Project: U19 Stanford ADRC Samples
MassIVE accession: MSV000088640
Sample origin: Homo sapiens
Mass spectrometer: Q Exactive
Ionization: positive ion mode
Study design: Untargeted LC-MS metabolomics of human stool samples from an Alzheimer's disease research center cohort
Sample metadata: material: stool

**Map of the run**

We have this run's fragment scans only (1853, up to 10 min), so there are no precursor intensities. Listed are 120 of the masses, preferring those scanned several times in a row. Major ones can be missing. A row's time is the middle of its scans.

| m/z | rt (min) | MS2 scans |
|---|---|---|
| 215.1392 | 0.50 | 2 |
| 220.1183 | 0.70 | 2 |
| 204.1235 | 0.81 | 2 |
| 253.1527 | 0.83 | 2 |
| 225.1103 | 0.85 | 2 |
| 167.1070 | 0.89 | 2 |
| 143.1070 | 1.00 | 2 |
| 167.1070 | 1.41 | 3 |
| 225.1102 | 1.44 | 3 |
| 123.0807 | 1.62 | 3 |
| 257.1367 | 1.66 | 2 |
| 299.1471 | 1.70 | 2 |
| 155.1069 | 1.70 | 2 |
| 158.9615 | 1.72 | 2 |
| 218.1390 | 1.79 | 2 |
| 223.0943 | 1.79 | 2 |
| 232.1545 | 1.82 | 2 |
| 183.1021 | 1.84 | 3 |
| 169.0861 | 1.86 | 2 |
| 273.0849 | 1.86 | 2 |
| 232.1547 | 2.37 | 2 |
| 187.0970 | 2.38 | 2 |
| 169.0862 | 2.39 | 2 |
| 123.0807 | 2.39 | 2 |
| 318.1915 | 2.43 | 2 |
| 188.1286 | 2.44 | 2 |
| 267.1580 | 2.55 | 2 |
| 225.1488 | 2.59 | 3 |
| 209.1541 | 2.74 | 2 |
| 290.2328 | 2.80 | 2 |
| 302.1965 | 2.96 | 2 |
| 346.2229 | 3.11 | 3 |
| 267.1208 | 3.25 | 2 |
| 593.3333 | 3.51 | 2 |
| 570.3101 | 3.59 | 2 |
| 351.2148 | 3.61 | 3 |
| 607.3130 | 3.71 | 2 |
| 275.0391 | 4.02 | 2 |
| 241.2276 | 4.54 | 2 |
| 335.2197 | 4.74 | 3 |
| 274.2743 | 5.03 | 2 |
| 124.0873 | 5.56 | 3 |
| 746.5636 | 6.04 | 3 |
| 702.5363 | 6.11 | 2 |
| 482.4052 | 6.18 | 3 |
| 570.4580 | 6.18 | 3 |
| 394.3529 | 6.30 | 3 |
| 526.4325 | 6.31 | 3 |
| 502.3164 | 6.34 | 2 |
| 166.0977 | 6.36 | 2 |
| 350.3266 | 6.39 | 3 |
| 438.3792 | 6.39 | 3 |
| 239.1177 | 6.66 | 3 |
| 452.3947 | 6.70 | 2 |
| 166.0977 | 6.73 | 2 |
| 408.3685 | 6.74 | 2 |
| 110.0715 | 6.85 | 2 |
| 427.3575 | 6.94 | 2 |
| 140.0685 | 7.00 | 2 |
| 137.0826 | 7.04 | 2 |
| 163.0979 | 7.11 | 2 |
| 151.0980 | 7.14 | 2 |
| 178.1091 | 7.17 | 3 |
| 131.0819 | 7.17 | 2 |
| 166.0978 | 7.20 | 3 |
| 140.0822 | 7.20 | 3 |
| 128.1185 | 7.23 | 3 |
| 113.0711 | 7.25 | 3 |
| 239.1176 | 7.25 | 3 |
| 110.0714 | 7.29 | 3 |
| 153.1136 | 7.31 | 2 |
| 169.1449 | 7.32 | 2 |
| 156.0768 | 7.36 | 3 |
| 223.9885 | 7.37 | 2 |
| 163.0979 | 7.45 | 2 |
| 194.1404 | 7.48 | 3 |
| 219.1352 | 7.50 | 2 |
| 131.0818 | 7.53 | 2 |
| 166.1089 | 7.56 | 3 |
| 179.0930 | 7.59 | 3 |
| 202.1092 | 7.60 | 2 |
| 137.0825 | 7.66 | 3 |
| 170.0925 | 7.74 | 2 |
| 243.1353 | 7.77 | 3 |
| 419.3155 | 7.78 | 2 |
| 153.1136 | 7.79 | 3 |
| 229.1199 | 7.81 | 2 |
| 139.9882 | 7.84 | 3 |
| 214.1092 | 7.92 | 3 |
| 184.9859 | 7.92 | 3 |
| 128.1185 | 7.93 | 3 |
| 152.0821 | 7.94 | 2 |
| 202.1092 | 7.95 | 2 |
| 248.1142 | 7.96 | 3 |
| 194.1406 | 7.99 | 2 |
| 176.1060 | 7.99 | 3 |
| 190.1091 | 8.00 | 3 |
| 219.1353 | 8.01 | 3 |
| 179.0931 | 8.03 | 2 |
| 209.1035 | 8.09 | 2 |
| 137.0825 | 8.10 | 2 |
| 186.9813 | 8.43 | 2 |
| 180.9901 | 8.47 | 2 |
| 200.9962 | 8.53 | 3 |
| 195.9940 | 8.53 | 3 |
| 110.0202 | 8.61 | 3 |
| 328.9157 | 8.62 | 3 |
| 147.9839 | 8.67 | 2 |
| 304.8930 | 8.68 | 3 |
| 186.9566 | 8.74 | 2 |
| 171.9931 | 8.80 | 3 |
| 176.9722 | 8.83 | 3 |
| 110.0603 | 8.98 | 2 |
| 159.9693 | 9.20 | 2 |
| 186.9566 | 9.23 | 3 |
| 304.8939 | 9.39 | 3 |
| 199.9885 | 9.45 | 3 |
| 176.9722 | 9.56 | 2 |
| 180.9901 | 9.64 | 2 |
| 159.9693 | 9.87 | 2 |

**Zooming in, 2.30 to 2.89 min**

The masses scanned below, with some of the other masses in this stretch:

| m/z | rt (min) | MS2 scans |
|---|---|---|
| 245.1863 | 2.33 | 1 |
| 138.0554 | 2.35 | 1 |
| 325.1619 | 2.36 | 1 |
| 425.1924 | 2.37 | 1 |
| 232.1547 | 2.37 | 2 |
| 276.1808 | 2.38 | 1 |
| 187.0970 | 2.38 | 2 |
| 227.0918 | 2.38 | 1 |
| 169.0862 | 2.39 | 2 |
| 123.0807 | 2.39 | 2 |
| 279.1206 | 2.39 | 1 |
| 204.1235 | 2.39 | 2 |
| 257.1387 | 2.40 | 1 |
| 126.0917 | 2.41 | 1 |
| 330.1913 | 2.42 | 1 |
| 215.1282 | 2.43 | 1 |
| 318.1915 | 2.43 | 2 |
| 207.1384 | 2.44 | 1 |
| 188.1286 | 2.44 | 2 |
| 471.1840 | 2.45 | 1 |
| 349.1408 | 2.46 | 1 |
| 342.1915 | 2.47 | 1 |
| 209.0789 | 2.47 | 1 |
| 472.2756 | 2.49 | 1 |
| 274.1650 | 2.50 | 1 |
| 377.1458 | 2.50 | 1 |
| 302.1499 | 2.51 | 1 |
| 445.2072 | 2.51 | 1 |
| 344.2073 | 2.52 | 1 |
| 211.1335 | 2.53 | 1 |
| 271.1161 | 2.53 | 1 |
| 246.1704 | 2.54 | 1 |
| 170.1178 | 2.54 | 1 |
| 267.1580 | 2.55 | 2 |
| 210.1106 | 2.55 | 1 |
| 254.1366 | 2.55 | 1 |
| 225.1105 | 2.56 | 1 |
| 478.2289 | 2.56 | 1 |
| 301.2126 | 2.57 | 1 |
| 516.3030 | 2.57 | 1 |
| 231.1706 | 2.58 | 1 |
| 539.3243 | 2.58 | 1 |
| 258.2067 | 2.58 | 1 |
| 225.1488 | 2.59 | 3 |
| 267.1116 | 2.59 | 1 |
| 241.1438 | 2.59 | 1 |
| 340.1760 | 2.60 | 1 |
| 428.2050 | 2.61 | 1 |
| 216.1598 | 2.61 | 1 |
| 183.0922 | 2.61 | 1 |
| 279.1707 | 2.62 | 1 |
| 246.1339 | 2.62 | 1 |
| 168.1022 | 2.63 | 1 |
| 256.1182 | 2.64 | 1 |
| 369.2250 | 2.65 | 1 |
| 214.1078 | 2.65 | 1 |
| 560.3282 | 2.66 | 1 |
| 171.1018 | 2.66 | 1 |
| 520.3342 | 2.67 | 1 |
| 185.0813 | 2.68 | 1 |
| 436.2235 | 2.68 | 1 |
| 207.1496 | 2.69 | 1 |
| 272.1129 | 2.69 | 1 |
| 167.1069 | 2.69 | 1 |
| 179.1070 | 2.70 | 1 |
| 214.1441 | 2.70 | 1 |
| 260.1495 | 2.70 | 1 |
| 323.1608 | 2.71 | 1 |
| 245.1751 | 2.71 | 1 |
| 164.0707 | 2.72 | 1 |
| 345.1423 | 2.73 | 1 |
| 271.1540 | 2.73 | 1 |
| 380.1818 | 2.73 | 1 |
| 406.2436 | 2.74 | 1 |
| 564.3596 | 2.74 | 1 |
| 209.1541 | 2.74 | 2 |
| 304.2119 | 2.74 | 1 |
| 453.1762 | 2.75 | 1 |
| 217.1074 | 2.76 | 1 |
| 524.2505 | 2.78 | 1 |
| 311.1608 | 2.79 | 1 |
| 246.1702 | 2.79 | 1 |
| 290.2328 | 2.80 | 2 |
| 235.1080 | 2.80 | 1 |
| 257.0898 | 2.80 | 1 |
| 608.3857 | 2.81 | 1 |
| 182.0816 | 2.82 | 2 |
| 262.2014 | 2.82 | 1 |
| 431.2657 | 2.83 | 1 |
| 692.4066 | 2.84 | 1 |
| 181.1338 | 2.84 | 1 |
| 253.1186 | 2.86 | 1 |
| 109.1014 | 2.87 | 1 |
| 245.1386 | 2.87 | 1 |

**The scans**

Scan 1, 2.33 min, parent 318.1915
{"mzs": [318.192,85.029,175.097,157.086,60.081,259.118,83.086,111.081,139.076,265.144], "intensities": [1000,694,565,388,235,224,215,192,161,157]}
CAR 8:1;O2, C15H27NO6, [M+H]+; acylcarnitine by its class-specific fragments.
Assigned peaks:
318.192 C15H28NO6+ precursor
265.144 C15H21O4+ (loss of 2 H2O + NH3)
259.118 C12H19O6+ (loss of C3H9N)
175.097 C8H15O4+ (loss of C7H13NO2)
157.086 C8H13O3+ (loss of C7H15NO3)
139.076 C8H11O2+ (loss of C7H17NO4)
111.081 C7H11O+
85.029 C4H5O2+
83.086 C6H11+
60.081 C3H10N+

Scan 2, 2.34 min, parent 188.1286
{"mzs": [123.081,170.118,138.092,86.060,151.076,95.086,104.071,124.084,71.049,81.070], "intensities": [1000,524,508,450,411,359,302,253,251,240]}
Composition C9H18NO3+; not identified further.
Assigned peaks:
170.118 C9H16NO2+ (loss of H2O)
138.092 C8H12NO+
123.081 C8H11O+
104.071 C4H10NO2+ (loss of C5H8O)
95.086 C7H11+ (loss of C2H7NO3)
86.060 C4H8NO+ (loss of C5H10O2)
81.070 C6H9+ (loss of C3H9NO3)
71.049 C4H7O+ (loss of C5H11NO2)

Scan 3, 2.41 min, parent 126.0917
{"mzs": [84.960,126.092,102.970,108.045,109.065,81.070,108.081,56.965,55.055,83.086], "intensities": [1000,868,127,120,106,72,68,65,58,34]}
Composition C7H12NO+; not identified further. Some main peaks are unassigned, so the spectrum may be mixed.

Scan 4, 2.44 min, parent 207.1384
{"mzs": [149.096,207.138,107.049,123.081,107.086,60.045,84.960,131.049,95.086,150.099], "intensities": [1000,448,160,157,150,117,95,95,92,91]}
Composition C13H19O2+; not identified further.
Assigned peaks:
207.138 C13H19O2+ precursor
149.096 C10H13O+ (loss of C3H6O)
123.081 C8H11O+ (loss of C5H8O)
107.086 C8H11+ (loss of C5H8O2)
107.049 C7H7O+ (loss of C6H12O)
95.086 C7H11+ (loss of C6H8O2)

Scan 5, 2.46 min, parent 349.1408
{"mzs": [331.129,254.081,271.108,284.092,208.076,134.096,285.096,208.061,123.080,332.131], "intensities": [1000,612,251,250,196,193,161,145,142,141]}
By mass alone: 134.096 C9H12N+. Candidate ion formulas, none certain: C17H21N2O6+ 0.35.

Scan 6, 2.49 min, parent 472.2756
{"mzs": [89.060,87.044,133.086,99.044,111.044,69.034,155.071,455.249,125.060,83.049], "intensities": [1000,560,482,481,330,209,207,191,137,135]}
Composition C20H42NO11+; not identified further.
Assigned peaks:
455.249 C20H39O11+ (loss of NH3)
155.071 C8H11O3+
133.086 C6H13O3+
125.060 C7H9O2+
111.044 C6H7O2+
99.044 C5H7O2+
89.060 C4H9O2+
87.044 C4H7O2+
83.049 C5H7O+
69.034 C4H5O+

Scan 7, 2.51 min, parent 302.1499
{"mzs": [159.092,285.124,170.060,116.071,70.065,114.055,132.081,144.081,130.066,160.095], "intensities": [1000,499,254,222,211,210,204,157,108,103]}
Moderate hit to trp-pro, NC(Cc1c[nH]c2ccccc12)C(=O)N1CCCC1C(=O)O; C16H19N3O3 as [M+H]+. The formula is firmer than the structure.
Assigned peaks:
285.124 C16H17N2O3+ (loss of NH3)
170.060 C11H8NO+ (loss of C5H12N2O2)
159.092 C10H11N2+ (loss of C6H9NO3)
144.081 C10H10N+ (loss of C6H10N2O3)
132.081 C9H10N+ (loss of C7H10N2O3)

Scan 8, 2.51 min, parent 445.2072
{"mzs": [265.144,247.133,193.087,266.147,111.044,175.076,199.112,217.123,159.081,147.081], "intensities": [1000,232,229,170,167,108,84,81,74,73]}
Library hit: CC(C=CC1(O)C2(C)COC1(C)CC(OC1OC(CO)C(O)C(O)C1O)C2)=CC(=O)O; C21H32O10; [M+H]+. Regioisomers cannot be ruled out by MS2. Belongs to Lipids and lipid-like molecules > Prenol lipids.
Assigned peaks:
265.144 C15H21O4+ (loss of C6H12O6)
247.133 C15H19O3+ (loss of C6H14O7)
217.123 C14H17O2+
199.112 C14H15O+
193.087 C11H13O3+
175.076 C11H11O2+
159.081 C11H11O+
147.081 C10H11O+
111.044 C6H7O2+

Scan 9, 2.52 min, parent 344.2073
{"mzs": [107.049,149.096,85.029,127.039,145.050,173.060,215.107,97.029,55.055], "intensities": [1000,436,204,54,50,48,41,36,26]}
Likely formula C17H26O6 ([M+NH4]+, ion C17H30NO6+).
Chance of each structure for C17H26O6 [M+NH4]+:
0.28 2-(hydroxymethyl)-6-(4-pentylphenoxy)oxane-3,4,5-triol, CCCCCc1ccc(OC2OC(CO)C(O)C(O)C2O)cc1
0.08 CC(C)CCc1ccc(OC2OC(CO)C(O)C(O)C2O)cc1 (in silico)
0.06 CC(C)(C)Cc1ccc(OC2OC(CO)C(O)C(O)C2O)cc1
0.58 not listed
Assigned peaks:
215.107 C14H15O2+
173.060 C11H9O2+
149.096 C10H13O+ (loss of C7H17NO5)
145.050 C6H9O4+ (loss of C11H21NO2)
127.039 C6H7O3+
107.049 C7H7O+
85.029 C4H5O2+

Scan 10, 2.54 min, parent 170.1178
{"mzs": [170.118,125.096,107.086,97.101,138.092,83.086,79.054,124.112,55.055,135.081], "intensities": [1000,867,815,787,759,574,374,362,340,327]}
Composition C9H16NO2+; not identified further.
Assigned peaks:
170.118 C9H16NO2+ precursor
138.092 C8H12NO+ (loss of CH4O)
135.081 C9H11O+ (loss of H2O + NH3)
125.096 C8H13O+ (loss of CH3NO)
124.112 C8H14N+ (loss of CH2O2)
107.086 C8H11+ (loss of CH5NO2)
97.101 C7H13+ (loss of C2H3NO2)
83.086 C6H11+ (loss of C3H5NO2)
79.054 C6H7+ (loss of C3H9NO2)
55.055 C4H7+ (loss of C5H9NO2)

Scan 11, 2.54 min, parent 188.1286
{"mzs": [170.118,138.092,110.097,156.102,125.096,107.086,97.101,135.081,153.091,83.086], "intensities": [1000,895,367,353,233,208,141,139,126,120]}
Likely formula C9H17NO3 ([M+H]+, ion C9H18NO3+).
Assigned peaks:
170.118 C9H16NO2+ (loss of H2O)
156.102 C8H14NO2+ (loss of CH4O)
153.091 C9H13O2+ (loss of H2O + NH3)
138.092 C8H12NO+
135.081 C9H11O+ (loss of 2 H2O + NH3)
125.096 C8H13O+ (loss of CH5NO2)
110.097 C7H12N+ (loss of C2H6O3)
107.086 C8H11+
97.101 C7H13+ (loss of C2H5NO3)
83.086 C6H11+ (loss of C3H7NO3)

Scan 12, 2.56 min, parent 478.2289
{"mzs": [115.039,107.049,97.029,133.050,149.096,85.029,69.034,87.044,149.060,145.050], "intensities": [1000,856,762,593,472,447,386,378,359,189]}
Composition C21H36NO11+; not identified further. Likely class: Fatty Acyls.
Assigned peaks:
149.096 C10H13O+
149.060 C9H9O2+
145.050 C6H9O4+
133.050 C5H9O4+
115.039 C5H7O3+
107.049 C7H7O+
97.029 C5H5O2+
87.044 C4H7O2+
85.029 C4H5O2+
69.034 C4H5O+

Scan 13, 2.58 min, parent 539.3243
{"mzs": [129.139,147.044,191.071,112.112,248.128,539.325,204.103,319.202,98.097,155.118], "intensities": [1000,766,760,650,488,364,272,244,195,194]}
Likely formula C30H42N4O5 ([M+H]+, ion C30H43N4O5+).
Chance of each structure for C30H42N4O5 [M+H]+:
0.13 COc1ccc(C=CC(=O)N2CCCCNCCCNC(c3ccc(O)cc3)CC(=O)NCCC2)cc1OC (in silico)
0.87 not listed
Assigned peaks:
539.325 C30H43N4O5+ precursor
319.202 C18H27N2O3+
248.128 C14H18NO3+
204.103 C12H14NO2+
191.071 C11H11O3+
155.118 C8H15N2O+
147.044 C9H7O2+
129.139 C7H17N2+
112.112 C7H14N+
98.097 C6H12N+

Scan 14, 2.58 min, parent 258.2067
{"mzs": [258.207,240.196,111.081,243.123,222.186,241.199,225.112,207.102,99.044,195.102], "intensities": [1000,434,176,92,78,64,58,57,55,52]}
Likely formula C14H27NO3 ([M+H]+, ion C14H28NO3+).
Assigned peaks:
258.207 C14H28NO3+ precursor
240.196 C14H26NO2+ (loss of H2O)
222.186 C14H24NO+ (loss of 2 H2O)
111.081 C7H11O+ (loss of C7H17NO2)
99.044 C5H7O2+ (loss of C9H21NO)

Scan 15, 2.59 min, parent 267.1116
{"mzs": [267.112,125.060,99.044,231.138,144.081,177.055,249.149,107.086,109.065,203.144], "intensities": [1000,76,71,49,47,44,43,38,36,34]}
By mass alone: 144.081 C10H10N+, 125.060 C7H9O2+, 109.065 C7H9O+, 107.086 C8H11+, 99.044 C5H7O2+.

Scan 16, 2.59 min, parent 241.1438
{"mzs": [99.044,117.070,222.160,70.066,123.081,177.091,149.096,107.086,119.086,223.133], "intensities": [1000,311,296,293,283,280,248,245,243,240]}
The ion is best explained as C13H21O4+.
Assigned peaks:
223.133 C13H19O3+ (loss of H2O)
177.091 C11H13O2+
149.096 C10H13O+ (loss of C3H8O3)
123.081 C8H11O+ (loss of C5H10O3)
119.086 C9H11+ (loss of C4H10O4)
117.070 C9H9+
107.086 C8H11+ (loss of C5H10O4)
99.044 C5H7O2+ (loss of C8H14O2)

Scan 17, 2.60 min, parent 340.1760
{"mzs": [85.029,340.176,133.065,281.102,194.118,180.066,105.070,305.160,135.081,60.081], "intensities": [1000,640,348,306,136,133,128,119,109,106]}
Composition C17H26NO6+; not identified further.
Assigned peaks:
340.176 C17H26NO6+ precursor
281.102 C14H17O6+ (loss of C3H9N)
194.118 C11H16NO2+ (loss of C6H10O4)
180.066 C9H10NO3+ (loss of C8H16O3)
135.081 C9H11O+
133.065 C9H9O+
105.070 C8H9+
85.029 C4H5O2+
60.081 C3H10N+

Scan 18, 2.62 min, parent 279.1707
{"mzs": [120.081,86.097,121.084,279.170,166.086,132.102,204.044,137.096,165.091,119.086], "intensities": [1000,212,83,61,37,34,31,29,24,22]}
Neutral formula C15H22N2O3 ([M+H]+); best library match H-Phe-Leu-OH, SMILES CC(C)CC(NC(=O)C(N)Cc1ccccc1)C(=O)O. The isomer Phenylalanylisoleucine (CCC(C)C(NC(=O)C(N)Cc1ccccc1)C(=O)O) fits about as well. Class: Organic acids and derivatives > Carboxylic acids and derivatives.
Assigned peaks:
279.170 C15H23N2O3+ precursor
132.102 C6H14NO2+ (loss of C9H9NO)
120.081 C8H10N+ (loss of C7H13NO3)
86.097 C5H12N+ (loss of C10H11NO3)

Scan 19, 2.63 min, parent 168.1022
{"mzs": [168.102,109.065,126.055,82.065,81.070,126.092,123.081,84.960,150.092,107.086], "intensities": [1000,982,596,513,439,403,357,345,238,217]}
Composition C9H14NO2+; not identified further.
Assigned peaks:
168.102 C9H14NO2+ precursor
150.092 C9H12NO+ (loss of H2O)
126.092 C7H12NO+ (loss of C2H2O)
126.055 C6H8NO2+ (loss of C3H6)
123.081 C8H11O+ (loss of CH3NO)
109.065 C7H9O+ (loss of C2H5NO)
107.086 C8H11+ (loss of CH3NO2)
82.065 C5H8N+ (loss of C4H6O2)
81.070 C6H9+ (loss of C3H5NO2)

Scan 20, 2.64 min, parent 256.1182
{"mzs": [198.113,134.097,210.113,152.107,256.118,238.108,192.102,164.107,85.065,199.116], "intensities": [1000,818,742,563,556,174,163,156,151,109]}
Likely formula C12H17NO5 ([M+H]+, ion C12H18NO5+).
Assigned peaks:
256.118 C12H18NO5+ precursor
238.108 C12H16NO4+ (loss of H2O)
210.113 C11H16NO3+ (loss of CH2O2)
198.113 C10H16NO3+ (loss of C2H2O2)
192.102 C11H14NO2+ (loss of CH2O2 + H2O)
164.107 C10H14NO+ (loss of C2H4O4)
152.107 C9H14NO+ (loss of C3H4O4)
134.097 C9H12N+ (loss of C3H6O5)
85.065 C5H9O+ (loss of C7H9NO4)

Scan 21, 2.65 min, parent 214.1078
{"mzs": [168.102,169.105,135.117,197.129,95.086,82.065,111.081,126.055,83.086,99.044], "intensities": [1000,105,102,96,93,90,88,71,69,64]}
Likely formula C10H15NO4 ([M+H]+, ion C10H16NO4+). Likely class: Carboxylic acids and derivatives.
Chance of each structure for C10H15NO4 [M+H]+:
0.35 kainic acid, C=C(C)C1CNC(C(=O)O)C1CC(=O)O
0.10 CC1(C)OC(=O)CC2C(C(=O)O)NCC21
0.55 not listed
Assigned peaks:
168.102 C9H14NO2+ (loss of CH2O2)
126.055 C6H8NO2+ (loss of C4H8O2)
111.081 C7H11O+ (loss of C3H5NO3)
99.044 C5H7O2+ (loss of C5H9NO2)
95.086 C7H11+ (loss of C3H5NO4)
83.086 C6H11+ (loss of C4H5NO4)
82.065 C5H8N+ (loss of C5H8O4)

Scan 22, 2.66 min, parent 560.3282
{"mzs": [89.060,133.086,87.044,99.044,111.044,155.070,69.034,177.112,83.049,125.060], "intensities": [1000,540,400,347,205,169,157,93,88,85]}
Likely formula C24H46O13 ([M+NH4]+, ion C24H50NO13+).
Assigned peaks:
177.112 C8H17O4+
155.070 C8H11O3+
133.086 C6H13O3+
125.060 C7H9O2+
111.044 C6H7O2+
99.044 C5H7O2+
89.060 C4H9O2+
87.044 C4H7O2+
83.049 C5H7O+
69.034 C4H5O+

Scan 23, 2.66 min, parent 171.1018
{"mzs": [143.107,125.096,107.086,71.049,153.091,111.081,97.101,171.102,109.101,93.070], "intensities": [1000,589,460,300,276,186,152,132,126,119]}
Composition C9H15O3+; not identified further.
Assigned peaks:
171.102 C9H15O3+ precursor
153.091 C9H13O2+ (loss of H2O)
143.107 C8H15O2+ (loss of CO)
125.096 C8H13O+ (loss of CH2O2)
111.081 C7H11O+ (loss of C2H4O2)
109.101 C8H13+ (loss of CH2O3)
107.086 C8H11+ (loss of CH2O2 + H2O)
97.101 C7H13+ (loss of C2H2O3)
93.070 C7H9+ (loss of C2H6O3)
71.049 C4H7O+ (loss of C5H8O2)

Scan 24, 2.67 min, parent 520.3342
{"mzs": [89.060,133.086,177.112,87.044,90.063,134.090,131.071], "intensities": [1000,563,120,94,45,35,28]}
[M+NH4]+ of undecaethylene glycol (C22H46O12); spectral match. OCCOCCOCCOCCOCCOCCOCCOCCOCCOCCOCCO. Compound class: Organic oxygen compounds / Organooxygen compounds.
Assigned peaks:
177.112 C8H17O4+ (piece *CCOCCOCCOCCO)
133.086 C6H13O3+ (piece *CCOCCOCCO)
131.071 C6H11O3+
89.060 C4H9O2+ (piece *CCOCCO)
87.044 C4H7O2+

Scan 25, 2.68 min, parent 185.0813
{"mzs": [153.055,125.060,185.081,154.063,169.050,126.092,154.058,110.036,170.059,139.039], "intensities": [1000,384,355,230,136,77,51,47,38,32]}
Likely formula C9H12O4 ([M+H]+, ion C9H13O4+).
Chance of each structure for C9H12O4 [M+H]+:
0.14 3,4,5-Trimethoxyphenol, COc1cc(O)cc(OC)c1OC
0.14 2,4,5-trimethoxyphenol, COc1cc(OC)c(OC)cc1O
0.03 2,4,6-Trimethoxyphenol, COc1cc(OC)c(O)c(OC)c1
0.69 not listed
Assigned peaks:
185.081 C9H13O4+ precursor
169.050 C8H9O4+ (loss of CH4)
154.063 C8H10O3+•
153.055 C8H9O3+ (loss of CH4O)
125.060 C7H9O2+ (loss of C2H4O2)

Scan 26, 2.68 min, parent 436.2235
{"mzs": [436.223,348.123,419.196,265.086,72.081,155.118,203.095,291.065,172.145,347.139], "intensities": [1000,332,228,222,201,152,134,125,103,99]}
Likely formula C25H29N3O4 ([M+H]+, ion C25H30N3O4+).
Chance of each structure for C25H29N3O4 [M+H]+:
0.19 Cadabicine, O=C1C=Cc2ccc(O)c(c2)Oc2ccc(cc2)C=CC(=O)NCCCNCCCCN1
0.06 O=C1C=Cc2ccc(cc2)Oc2cc(ccc2O)C=CC(=O)NCCCNCCCCN1 (in silico)
0.75 not listed
Assigned peaks:
436.223 C25H30N3O4+ precursor
419.196 C25H27N2O4+ (loss of NH3)
348.123 C21H18NO4+ (loss of C4H12N2)
347.139 C21H19N2O3+ (loss of C4H11NO)
291.065 C18H11O4+ (loss of C7H19N3)
265.086 C17H13O3+ (loss of C8H17N3O)
203.095 C12H13NO2+•
172.145 C8H18N3O+
155.118 C8H15N2O+
72.081 C4H10N+

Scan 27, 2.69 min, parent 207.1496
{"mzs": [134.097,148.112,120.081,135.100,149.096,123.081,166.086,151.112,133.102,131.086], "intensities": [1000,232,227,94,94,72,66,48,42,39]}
Likely formula C12H18N2O ([M+H]+, ion C12H19N2O+).
Assigned peaks:
151.112 C10H15O+ (loss of C2H4N2)
149.096 C10H13O+ (loss of C2H6N2)
148.112 C10H14N+ (loss of C2H5NO)
134.097 C9H12N+ (loss of C3H7NO)
133.102 C10H13+ (loss of C2H6N2O)
123.081 C8H11O+ (loss of C4H8N2)
120.081 C8H10N+ (loss of C4H9NO)

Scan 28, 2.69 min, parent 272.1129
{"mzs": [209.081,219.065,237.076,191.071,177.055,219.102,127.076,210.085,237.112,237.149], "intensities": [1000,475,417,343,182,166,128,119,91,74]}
Likely formula C12H14O6 ([M+NH4]+, ion C12H18NO6+).
Assigned peaks:
237.076 C12H13O5+ (loss of H2O + NH3)
219.065 C12H11O4+ (loss of 2 H2O + NH3)
209.081 C11H13O4+ (loss of CH5NO2)
191.071 C11H11O3+
177.055 C10H9O3+
127.076 C7H11O2+ (loss of C5H7NO4)

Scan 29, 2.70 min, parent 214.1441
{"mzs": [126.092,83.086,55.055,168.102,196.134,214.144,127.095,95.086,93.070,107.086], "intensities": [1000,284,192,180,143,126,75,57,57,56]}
Composition C11H20NO3+; not identified further.
Assigned peaks:
214.144 C11H20NO3+ precursor
196.134 C11H18NO2+ (loss of H2O)
168.102 C9H14NO2+ (loss of C2H6O)
126.092 C7H12NO+ (loss of C4H8O2)
107.086 C8H11+ (loss of C3H9NO3)
95.086 C7H11+ (loss of C4H9NO3)
93.070 C7H9+ (loss of C4H11NO3)
83.086 C6H11+ (loss of C5H9NO3)
55.055 C4H7+ (loss of C7H13NO3)

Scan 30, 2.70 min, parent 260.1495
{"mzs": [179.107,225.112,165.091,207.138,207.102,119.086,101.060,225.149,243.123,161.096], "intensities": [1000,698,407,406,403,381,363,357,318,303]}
Likely formula C12H18O5 ([M+NH4]+, ion C12H22NO5+).
Assigned peaks:
243.123 C12H19O5+ (loss of NH3)
225.112 C12H17O4+ (loss of H2O + NH3)
207.102 C12H15O3+ (loss of 2 H2O + NH3)
179.107 C11H15O2+
165.091 C10H13O2+
161.096 C11H13O+
119.086 C9H11+
101.060 C5H9O2+ (loss of C7H13NO3)

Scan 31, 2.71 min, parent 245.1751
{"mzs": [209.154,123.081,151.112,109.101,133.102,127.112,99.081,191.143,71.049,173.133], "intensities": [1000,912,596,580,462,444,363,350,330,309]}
Ion C13H25O4+; neutral C13H24O4, RDBE 2; structure open.
Assigned peaks:
209.154 C13H21O2+ (loss of 2 H2O)
191.143 C13H19O+ (loss of 3 H2O)
173.133 C13H17+
151.112 C10H15O+
133.102 C10H13+
127.112 C8H15O+ (loss of C5H10O3)
123.081 C8H11O+
109.101 C8H13+ (loss of C5H12O4)
99.081 C6H11O+ (loss of C7H14O3)
71.049 C4H7O+ (loss of C9H18O3)

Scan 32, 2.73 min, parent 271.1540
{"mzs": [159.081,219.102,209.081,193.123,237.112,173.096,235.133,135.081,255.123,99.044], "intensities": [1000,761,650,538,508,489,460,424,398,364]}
Composition C14H23O5+; not identified further.
Assigned peaks:
255.123 C13H19O5+ (loss of CH4)
237.112 C13H17O4+
235.133 C14H19O3+ (loss of 2 H2O)
219.102 C13H15O3+
209.081 C11H13O4+
193.123 C12H17O2+ (loss of C2H6O3)
173.096 C12H13O+
159.081 C11H11O+
135.081 C9H11O+ (loss of C5H12O4)
99.044 C5H7O2+ (loss of C9H16O3)

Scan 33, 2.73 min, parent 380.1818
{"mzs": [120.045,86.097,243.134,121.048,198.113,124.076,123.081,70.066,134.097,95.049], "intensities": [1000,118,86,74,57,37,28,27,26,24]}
Best ion formula, uncertain: C18H26N3O6+.
Assigned peaks:
243.134 C11H19N2O4+ (loss of C7H7NO2)
198.113 C10H16NO3+ (loss of C8H10N2O3)
120.045 C7H6NO+
86.097 C5H12N+

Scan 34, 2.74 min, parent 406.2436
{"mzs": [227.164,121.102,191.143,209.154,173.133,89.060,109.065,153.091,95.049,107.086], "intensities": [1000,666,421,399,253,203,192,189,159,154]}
Candidate ion formulas, none certain: C19H36NO8+ 0.88. If C19H36NO8+: assigned product ions: 227.164 C13H23O3+, 209.154 C13H21O2+, 191.143 C13H19O+, 173.133 C13H17+, 153.091 C9H13O2+, 121.102 C9H13+, 109.065 C7H9O+, 107.086 C8H11+, 95.049 C6H7O+, 89.060 C4H9O2+. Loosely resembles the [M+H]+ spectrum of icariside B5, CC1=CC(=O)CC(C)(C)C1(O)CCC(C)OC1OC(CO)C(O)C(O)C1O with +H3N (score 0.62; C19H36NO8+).

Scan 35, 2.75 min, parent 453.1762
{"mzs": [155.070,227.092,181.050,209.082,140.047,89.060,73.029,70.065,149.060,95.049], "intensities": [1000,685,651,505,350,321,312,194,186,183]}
Possibly a dimer of the ion at 227.092. By mass alone: 155.070 C8H11O3+, 95.049 C6H7O+, 89.060 C4H9O2+, 73.029 C3H5O2+, 70.065 C4H8N+. Possible markers: 89.060 (polyethylene glycol unit), 70.065 (proline immonium).

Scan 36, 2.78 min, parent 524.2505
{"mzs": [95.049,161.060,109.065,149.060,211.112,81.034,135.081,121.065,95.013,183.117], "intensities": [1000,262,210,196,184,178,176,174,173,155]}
Best ion formula, uncertain: C26H38NO10+.
Assigned peaks:
211.112 C15H15O+
183.117 C14H15+
161.060 C10H9O2+
149.060 C9H9O2+
135.081 C9H11O+
121.065 C8H9O+
109.065 C7H9O+
95.049 C6H7O+
95.013 C5H3O2+
81.034 C5H5O+

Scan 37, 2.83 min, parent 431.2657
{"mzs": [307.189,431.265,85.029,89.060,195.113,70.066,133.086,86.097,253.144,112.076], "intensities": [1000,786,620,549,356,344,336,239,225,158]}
Best ion formula, uncertain: C23H35N4O4+.
Assigned peaks:
431.265 C23H35N4O4+ precursor
307.189 C16H25N3O3+•
253.144 C14H21O4+ (loss of C9H14N4)
195.113 C10H15N2O2+
112.076 C6H10NO+
86.097 C5H12N+
85.029 C4H5O2+
70.066 C4H8N+

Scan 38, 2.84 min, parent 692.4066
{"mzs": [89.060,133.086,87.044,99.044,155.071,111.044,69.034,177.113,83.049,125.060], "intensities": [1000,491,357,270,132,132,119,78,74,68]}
Likely formula C30H58O16 ([M+NH4]+, ion C30H62NO16+).
Assigned peaks:
177.113 C8H17O4+
155.071 C8H11O3+
133.086 C6H13O3+
125.060 C7H9O2+
111.044 C6H7O2+
99.044 C5H7O2+
89.060 C4H9O2+
87.044 C4H7O2+
83.049 C5H7O+
69.034 C4H5O+

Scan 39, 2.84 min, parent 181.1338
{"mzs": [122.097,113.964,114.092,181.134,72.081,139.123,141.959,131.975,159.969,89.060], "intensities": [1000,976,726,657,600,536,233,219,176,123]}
Likely formula C10H16N2O ([M+H]+, ion C10H17N2O+).
Chance of each structure for C10H16N2O [M+H]+:
0.18 CC(=O)NCCCCn1cccc1 (in silico)
0.82 not listed
Assigned peaks:
181.134 C10H17N2O+ precursor
139.123 C8H15N2+ (loss of C2H2O)
122.097 C8H12N+ (loss of C2H5NO)
114.092 C6H12NO+ (loss of C4H5N)
72.081 C4H10N+ (loss of C6H7NO)

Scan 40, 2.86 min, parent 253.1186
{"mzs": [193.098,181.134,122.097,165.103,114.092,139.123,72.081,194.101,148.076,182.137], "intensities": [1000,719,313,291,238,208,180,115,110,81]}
Likely formula C12H16N2O4 ([M+H]+, ion C12H17N2O4+).
Chance of each structure for C12H16N2O4 [M+H]+:
0.22 CC(=O)NCCCCn1c(C=O)ccc1C(=O)O (in silico)
0.78 not listed
Assigned peaks:
193.098 C10H13N2O2+ (loss of C2H4O2)
181.134 C10H17N2O+ (loss of C2O3)
165.103 C9H13N2O+ (loss of C3H4O3)
148.076 C9H10NO+ (loss of C3H7NO3)
139.123 C8H15N2+ (loss of C4H2O4)
122.097 C8H12N+ (loss of C4H5NO4)
114.092 C6H12NO+ (loss of C6H5NO3)
72.081 C4H10N+ (loss of C8H7NO4)

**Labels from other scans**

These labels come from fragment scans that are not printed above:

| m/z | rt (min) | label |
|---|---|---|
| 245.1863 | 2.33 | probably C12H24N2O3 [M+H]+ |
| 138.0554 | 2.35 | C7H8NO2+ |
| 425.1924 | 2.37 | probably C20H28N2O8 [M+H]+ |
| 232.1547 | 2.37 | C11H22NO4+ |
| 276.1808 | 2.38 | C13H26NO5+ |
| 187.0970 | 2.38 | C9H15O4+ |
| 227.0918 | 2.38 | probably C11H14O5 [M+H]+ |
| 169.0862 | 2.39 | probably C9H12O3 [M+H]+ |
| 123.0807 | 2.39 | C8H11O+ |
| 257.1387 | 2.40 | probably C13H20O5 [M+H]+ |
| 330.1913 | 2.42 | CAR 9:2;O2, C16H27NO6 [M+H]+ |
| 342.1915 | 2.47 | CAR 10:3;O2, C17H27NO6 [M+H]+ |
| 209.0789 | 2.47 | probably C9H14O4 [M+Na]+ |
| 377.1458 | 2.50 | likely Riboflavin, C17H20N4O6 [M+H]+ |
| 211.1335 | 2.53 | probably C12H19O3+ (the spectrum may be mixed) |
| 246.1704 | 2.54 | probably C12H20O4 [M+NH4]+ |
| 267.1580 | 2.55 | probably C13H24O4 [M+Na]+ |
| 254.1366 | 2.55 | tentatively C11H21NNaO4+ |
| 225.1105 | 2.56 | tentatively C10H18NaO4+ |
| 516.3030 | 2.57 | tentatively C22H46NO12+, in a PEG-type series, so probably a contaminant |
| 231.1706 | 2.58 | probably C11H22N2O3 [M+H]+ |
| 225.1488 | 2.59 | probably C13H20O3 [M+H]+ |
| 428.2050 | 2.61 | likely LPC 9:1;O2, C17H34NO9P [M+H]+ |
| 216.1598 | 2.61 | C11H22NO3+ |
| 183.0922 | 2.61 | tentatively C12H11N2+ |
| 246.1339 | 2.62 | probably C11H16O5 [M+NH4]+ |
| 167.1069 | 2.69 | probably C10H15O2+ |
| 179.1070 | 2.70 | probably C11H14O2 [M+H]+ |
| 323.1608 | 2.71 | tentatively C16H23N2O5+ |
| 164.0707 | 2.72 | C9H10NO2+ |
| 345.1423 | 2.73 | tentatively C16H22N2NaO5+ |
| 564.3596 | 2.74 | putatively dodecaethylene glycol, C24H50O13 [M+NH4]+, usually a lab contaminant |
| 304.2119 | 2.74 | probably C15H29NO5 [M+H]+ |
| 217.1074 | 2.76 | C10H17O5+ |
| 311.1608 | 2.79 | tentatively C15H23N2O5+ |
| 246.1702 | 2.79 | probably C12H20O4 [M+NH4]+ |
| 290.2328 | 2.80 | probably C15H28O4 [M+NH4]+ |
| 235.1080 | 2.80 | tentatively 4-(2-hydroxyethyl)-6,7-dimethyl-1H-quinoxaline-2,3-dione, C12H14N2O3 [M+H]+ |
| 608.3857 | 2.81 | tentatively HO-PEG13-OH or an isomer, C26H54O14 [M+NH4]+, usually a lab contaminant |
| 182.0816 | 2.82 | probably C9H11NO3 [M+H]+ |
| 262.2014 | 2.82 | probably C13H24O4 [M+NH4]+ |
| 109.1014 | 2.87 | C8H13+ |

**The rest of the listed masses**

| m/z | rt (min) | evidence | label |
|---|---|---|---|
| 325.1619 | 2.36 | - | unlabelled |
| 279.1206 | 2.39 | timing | probably [M+Na]+ of the molecule that gives 257.1387 (C13H20O5) |
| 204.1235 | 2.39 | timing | probably [M+NH4]+ of the molecule that gives 209.0789 (C9H14O4) |
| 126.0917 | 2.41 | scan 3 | probably C7H12NO+ (the spectrum may be mixed) |
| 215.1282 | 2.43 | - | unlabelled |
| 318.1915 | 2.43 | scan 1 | CAR 8:1;O2, C15H27NO6 [M+H]+ |
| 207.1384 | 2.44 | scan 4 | C13H19O2+ |
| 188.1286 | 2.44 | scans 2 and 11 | probably C9H17NO3 [M+H]+ |
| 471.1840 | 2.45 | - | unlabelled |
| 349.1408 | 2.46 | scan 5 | unlabelled |
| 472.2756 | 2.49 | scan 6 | C20H42NO11+, in a PEG-type series, so probably a contaminant |
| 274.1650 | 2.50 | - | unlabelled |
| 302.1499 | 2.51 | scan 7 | tentatively trp-pro or an isomer, C16H19N3O3 [M+H]+ |
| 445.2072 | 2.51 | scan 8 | putatively CC(C=CC1(O)C2(C)COC1(C)CC(OC1OC(CO)C(O)C(O)C1O)C2)=CC(=O)O or an isomer, C21H32O10 [M+H]+ |
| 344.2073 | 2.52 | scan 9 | probably C17H26O6 [M+NH4]+ |
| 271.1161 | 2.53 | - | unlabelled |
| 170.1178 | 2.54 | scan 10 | C9H16NO2+ |
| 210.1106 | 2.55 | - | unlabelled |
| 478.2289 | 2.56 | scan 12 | C21H36NO11+ |
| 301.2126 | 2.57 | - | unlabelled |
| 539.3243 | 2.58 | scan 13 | probably C30H42N4O5 [M+H]+ |
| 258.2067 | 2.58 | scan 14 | probably C14H27NO3 [M+H]+ |
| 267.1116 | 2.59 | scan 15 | unlabelled |
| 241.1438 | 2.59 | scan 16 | C13H21O4+ |
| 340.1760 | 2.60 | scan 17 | C17H26NO6+ |
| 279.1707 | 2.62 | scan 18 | putatively H-Phe-Leu-OH or an isomer, C15H22N2O3 [M+H]+ |
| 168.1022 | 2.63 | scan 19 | C9H14NO2+ |
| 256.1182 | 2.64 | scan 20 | probably C12H17NO5 [M+H]+ |
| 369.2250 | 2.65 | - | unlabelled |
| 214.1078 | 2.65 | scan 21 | probably C10H15NO4 [M+H]+ |
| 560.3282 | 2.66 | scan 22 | probably C24H46O13 [M+NH4]+, in a PEG-type series, so probably a contaminant |
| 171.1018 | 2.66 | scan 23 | C9H15O3+ |
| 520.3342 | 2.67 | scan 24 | putatively undecaethylene glycol, C22H46O12 [M+NH4]+, usually a lab contaminant |
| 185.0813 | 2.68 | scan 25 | probably C9H12O4 [M+H]+ |
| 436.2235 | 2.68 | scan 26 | probably C25H29N3O4 [M+H]+ |
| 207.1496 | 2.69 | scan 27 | probably C12H18N2O [M+H]+ |
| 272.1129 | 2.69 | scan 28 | probably C12H14O6 [M+NH4]+ |
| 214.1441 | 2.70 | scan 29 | C11H20NO3+ |
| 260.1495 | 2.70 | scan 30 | probably C12H18O5 [M+NH4]+ |
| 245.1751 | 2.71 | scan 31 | C13H25O4+ |
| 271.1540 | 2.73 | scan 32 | C14H23O5+ |
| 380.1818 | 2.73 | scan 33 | tentatively C18H26N3O6+ |
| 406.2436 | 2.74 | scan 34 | unlabelled |
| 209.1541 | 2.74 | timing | probably [M+H-2H2O]+ of the molecule that gives 262.2014 (C13H24O4) |
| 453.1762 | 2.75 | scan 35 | unlabelled |
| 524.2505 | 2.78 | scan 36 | tentatively C26H38NO10+ |
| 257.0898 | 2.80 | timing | probably [M+Na]+ of the molecule that gives 235.1080 (C12H14N2O3) |
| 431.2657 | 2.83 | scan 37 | tentatively C23H35N4O4+ |
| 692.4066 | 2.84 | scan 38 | probably C30H58O16 [M+NH4]+, in a PEG-type series, so probably a contaminant |
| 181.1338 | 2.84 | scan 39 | probably C10H16N2O [M+H]+ |
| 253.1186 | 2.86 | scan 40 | probably C12H16N2O4 [M+H]+ |
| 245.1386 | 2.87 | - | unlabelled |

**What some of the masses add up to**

- At 2.40 min, 2 masses probably come from one molecule, C13H20O5: 257.1387 [M+H]+ and 279.1206 [M+Na]+.
- At 2.47 min, 2 masses probably come from one molecule, C9H14O4: 209.0789 [M+Na]+ and 204.1235 [M+NH4]+.
- At 2.80 min, 2 masses probably come from one molecule, tentatively 4-(2-hydroxyethyl)-6,7-dimethyl-1H-quinoxaline-2,3-dione (C12H14N2O3): 235.1080 [M+H]+ and 257.0898 [M+Na]+.
- At 2.82 min, 2 masses probably come from one molecule, C13H24O4: 262.2014 [M+NH4]+ and 209.1541 [M+H-2H2O]+.